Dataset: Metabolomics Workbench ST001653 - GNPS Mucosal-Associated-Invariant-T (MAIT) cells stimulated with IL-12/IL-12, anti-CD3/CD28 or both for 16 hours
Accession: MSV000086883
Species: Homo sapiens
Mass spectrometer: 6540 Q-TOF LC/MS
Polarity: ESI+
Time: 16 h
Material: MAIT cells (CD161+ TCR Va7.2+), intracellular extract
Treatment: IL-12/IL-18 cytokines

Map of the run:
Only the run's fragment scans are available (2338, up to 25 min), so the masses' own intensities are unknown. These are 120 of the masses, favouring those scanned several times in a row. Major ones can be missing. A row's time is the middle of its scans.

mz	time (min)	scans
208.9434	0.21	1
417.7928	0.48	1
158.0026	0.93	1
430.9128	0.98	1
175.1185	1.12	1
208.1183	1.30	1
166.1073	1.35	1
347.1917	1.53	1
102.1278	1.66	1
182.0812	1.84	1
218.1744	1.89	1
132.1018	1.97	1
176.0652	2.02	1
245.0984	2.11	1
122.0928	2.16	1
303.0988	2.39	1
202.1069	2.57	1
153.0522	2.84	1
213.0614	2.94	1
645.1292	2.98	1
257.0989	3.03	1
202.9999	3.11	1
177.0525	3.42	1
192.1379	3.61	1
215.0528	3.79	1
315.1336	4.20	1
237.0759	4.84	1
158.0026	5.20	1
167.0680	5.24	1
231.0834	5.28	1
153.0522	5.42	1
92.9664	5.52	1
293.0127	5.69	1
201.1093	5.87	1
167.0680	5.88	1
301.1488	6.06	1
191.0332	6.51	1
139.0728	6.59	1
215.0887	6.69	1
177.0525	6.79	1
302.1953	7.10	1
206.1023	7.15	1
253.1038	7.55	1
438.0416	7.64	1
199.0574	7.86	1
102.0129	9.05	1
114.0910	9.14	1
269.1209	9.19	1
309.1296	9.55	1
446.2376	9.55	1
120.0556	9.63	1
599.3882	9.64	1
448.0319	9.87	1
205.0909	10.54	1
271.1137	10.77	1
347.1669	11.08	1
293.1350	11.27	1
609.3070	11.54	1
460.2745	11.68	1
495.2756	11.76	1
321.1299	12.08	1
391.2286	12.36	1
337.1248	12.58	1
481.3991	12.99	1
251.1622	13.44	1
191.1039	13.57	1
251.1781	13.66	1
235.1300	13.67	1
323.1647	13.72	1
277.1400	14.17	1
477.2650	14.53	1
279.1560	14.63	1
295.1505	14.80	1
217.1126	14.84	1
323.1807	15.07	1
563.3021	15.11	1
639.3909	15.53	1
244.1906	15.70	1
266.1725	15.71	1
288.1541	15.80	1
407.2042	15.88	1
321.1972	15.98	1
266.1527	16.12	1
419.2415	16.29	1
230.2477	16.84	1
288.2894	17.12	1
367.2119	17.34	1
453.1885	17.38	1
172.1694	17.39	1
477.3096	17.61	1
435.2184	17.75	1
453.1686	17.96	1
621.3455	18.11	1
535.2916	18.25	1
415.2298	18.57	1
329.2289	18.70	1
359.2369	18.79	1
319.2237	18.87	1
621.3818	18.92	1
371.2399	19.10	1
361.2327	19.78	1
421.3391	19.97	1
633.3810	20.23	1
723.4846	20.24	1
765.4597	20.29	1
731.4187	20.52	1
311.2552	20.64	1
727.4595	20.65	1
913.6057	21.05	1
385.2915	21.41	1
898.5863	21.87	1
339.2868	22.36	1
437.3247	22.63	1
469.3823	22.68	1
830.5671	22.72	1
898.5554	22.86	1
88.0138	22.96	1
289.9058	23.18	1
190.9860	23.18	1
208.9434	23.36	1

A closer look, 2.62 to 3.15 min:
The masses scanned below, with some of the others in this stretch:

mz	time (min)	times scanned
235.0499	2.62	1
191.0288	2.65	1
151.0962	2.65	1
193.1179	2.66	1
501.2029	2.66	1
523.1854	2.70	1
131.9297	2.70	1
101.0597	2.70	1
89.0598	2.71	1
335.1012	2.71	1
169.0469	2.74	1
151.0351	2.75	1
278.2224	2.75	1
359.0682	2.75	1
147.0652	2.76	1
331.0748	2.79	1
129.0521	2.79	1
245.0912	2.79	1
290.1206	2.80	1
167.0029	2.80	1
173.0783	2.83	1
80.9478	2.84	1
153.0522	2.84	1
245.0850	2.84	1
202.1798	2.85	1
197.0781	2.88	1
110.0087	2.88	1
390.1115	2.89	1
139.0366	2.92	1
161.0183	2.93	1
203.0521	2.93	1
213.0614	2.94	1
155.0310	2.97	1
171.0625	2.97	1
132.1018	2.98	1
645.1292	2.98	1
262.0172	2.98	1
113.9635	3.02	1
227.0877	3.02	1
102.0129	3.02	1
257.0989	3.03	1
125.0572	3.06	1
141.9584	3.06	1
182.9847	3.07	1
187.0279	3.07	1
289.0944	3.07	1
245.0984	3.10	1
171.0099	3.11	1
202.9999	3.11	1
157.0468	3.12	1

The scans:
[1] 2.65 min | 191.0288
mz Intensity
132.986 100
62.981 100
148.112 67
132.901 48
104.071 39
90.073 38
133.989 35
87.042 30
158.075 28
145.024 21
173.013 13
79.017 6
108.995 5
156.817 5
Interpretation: Precursor loses CH2O2 to 145.024.

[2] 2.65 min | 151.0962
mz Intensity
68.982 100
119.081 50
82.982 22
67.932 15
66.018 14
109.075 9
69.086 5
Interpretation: C6H15O4+; most likely C6H14O4 as [M+H]+. No structure assigned. Some main peaks are unassigned, so the spectrum may be mixed.

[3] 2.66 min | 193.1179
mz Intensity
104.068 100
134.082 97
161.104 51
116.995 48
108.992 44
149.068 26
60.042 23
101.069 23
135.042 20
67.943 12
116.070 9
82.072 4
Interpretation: Best ion formula, uncertain: C7H17N2O4+. This spectrum alone may not be enough to confirm it. Some main peaks are unassigned, so the spectrum may be mixed.

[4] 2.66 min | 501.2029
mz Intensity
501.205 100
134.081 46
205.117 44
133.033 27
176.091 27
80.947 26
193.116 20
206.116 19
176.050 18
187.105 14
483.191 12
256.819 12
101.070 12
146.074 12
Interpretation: Precursor loses H2O to 483.191.

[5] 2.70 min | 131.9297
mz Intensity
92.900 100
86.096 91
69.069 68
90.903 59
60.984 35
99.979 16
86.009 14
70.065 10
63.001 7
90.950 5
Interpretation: Unassigned.

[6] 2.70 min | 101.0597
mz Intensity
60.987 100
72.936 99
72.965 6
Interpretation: C5H9O2+; most likely C5H8O2 as [M+H]+. No structure assigned. Some main peaks are unassigned, so the spectrum may be mixed.

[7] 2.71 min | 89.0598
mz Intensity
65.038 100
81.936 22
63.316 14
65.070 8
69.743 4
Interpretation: Best ion formula, uncertain: C4H9O2+. Some main peaks are unassigned, so the spectrum may be mixed.

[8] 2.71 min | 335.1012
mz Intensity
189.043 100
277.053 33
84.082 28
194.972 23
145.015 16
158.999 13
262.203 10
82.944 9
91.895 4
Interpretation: Precursor loses C6H10O4 to 189.043.

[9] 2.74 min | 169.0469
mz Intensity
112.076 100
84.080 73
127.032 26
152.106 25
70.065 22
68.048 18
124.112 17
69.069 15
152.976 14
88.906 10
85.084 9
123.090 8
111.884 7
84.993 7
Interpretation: Unassigned.

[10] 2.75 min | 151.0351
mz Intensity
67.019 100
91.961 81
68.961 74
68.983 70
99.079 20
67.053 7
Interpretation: Precursor loses C3H9N to 91.961.

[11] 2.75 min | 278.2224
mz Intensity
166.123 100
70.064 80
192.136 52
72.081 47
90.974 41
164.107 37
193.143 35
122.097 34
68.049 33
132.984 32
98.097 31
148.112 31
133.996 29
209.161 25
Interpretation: Best ion formula, uncertain: C16H28N3O+. Estimated probability 0.58.
Peaks:
- m/z 166.123 C10H16NO+
- m/z 164.107 C10H14NO+
- m/z 148.112 C10H14N+
- m/z 122.097 C8H12N+
- m/z 98.097 C6H12N+
- m/z 72.081 C4H10N+
- m/z 70.064 C4H8N+
- m/z 68.049 C4H6N+

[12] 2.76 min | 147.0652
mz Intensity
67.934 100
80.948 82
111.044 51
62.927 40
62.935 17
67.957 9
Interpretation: Best ion formula, uncertain: C6H11O4+. Some main peaks are unassigned, so the spectrum may be mixed.

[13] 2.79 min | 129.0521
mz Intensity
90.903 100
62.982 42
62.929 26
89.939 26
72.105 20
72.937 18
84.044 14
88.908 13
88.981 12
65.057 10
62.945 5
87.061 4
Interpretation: Likely inorganic or metal-containing ion. This scan alone may not settle the call. Estimated probability 0.78.

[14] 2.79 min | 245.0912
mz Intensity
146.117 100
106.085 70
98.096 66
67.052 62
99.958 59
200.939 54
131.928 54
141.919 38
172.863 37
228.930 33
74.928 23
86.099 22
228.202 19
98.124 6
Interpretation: Unknown.

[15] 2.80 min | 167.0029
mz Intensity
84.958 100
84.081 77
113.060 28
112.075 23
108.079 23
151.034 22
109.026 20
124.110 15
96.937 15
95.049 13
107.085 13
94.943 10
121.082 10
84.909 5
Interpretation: Not annotated.

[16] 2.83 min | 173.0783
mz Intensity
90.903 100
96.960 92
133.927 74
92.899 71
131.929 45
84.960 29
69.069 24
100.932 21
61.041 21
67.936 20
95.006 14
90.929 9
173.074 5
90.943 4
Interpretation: Likely inorganic or metal-containing ion. Estimated probability 0.80.

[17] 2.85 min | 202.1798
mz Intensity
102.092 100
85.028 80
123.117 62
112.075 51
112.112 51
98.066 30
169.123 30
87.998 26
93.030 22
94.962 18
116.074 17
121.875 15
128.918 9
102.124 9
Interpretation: C11H24NO2+; most likely C11H23NO2 as [M+H]+. No structure assigned. Estimated probability 0.73.
Candidates for C11H23NO2 [M+H]+, with the chance of each:
- 4-Hydroxy-1-(2-hydroxyethyl)-2,2,6,6-tetramethylpiperidine, CC1(C)CC(O)CC(C)(C)N1CCO (38%)
- none of these (62%)
Peaks:
- m/z 123.117 C9H15+
- m/z 112.112 C7H14N+ (C4H10O2 lost)
- m/z 102.092 C5H12NO+
- m/z 85.028 C4H5O2+

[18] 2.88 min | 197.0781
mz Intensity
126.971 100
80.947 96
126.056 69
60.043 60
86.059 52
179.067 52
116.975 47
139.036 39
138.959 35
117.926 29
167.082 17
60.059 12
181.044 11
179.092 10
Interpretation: Precursor loses H2O to 179.067.

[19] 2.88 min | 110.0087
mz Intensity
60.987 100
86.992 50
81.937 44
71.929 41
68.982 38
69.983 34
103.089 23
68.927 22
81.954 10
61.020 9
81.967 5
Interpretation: Likely inorganic or metal-containing ion. Estimated probability 0.65.

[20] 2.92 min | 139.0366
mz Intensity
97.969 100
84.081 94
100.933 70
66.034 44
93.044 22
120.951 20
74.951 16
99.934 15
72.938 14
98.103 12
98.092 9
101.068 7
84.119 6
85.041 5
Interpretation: Not annotated.

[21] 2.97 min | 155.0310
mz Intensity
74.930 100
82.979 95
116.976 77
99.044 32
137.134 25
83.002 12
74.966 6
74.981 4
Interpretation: Likely inorganic or metal-containing ion. Estimated probability 0.65.

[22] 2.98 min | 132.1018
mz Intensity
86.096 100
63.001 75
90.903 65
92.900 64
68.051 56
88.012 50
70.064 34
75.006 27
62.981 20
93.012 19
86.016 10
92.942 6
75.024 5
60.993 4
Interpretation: C6H14NO2+; most likely C6H13NO2 as [M+H]+. No structure assigned. Some main peaks are unassigned, so the spectrum may be mixed.

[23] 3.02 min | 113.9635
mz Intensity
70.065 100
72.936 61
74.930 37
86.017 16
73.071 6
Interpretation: Likely inorganic or metal-containing ion. This scan alone may not settle the call. Estimated probability 0.76.

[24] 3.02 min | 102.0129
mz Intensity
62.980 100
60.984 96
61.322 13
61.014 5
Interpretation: Likely inorganic or metal-containing ion. Estimated probability 0.80.

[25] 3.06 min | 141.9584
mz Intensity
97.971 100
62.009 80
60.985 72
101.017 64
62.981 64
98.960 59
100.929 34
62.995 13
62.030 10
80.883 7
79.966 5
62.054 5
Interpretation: Likely inorganic or metal-containing ion. This scan alone may not settle the call. Estimated probability 0.78.

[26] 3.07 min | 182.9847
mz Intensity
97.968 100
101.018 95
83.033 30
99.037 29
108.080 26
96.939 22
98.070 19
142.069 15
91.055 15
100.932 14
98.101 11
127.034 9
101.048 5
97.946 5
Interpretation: Likely inorganic or metal-containing ion. This scan alone may not settle the call. Estimated probability 0.78.

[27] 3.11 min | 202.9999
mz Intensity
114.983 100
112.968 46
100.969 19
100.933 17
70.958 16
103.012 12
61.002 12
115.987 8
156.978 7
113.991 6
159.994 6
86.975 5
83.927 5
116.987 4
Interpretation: Likely inorganic or metal-containing ion. Estimated probability 0.65.

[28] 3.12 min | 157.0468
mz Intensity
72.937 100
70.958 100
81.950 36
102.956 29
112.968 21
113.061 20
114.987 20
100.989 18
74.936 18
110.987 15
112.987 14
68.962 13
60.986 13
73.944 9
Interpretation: Not annotated.

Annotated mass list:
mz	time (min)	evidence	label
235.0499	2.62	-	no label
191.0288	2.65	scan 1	no label
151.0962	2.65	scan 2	probably C6H14O4 [M+H]+ (the spectrum may be mixed)
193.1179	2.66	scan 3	tentatively C7H17N2O4+ (the spectrum may be mixed)
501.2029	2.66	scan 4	no label
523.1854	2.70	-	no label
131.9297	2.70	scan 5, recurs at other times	no label (perhaps background, or a peak's tail)
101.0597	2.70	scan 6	probably C5H8O2 [M+H]+ (the spectrum may be mixed)
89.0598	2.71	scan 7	tentatively C4H9O2+ (the spectrum may be mixed)
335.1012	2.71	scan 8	no label
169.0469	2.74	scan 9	no label
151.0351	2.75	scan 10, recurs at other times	no label (perhaps background, or a peak's tail)
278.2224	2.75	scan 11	tentatively C16H28N3O+
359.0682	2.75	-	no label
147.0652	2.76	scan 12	tentatively C6H11O4+ (the spectrum may be mixed)
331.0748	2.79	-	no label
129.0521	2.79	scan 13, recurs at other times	probably an inorganic or metal-containing ion (perhaps background, or a peak's tail)
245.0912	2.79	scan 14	no label
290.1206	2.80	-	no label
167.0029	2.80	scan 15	no label
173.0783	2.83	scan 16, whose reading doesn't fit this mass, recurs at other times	no label (perhaps background, or a peak's tail)
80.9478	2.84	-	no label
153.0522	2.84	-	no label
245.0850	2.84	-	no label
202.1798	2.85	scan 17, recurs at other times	probably C11H23NO2 [M+H]+ (perhaps background, or a peak's tail)
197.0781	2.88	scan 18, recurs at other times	no label (perhaps background, or a peak's tail)
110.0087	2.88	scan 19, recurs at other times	probably an inorganic or metal-containing ion (perhaps background, or a peak's tail)
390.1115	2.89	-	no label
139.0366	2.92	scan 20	no label
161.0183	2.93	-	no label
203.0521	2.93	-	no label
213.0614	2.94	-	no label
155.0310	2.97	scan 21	probably an inorganic or metal-containing ion
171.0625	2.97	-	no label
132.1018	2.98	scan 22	probably C6H13NO2 [M+H]+ (the spectrum may be mixed)
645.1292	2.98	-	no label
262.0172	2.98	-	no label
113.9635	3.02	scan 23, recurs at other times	probably an inorganic or metal-containing ion (perhaps background, or a peak's tail)
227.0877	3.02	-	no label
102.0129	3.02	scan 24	probably an inorganic or metal-containing ion
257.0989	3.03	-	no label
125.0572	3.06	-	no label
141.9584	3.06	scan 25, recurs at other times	probably an inorganic or metal-containing ion (perhaps background, or a peak's tail)
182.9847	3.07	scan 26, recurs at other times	probably an inorganic or metal-containing ion (perhaps background, or a peak's tail)
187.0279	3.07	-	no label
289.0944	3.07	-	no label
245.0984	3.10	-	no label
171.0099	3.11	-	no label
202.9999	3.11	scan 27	probably an inorganic or metal-containing ion
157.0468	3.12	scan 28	no label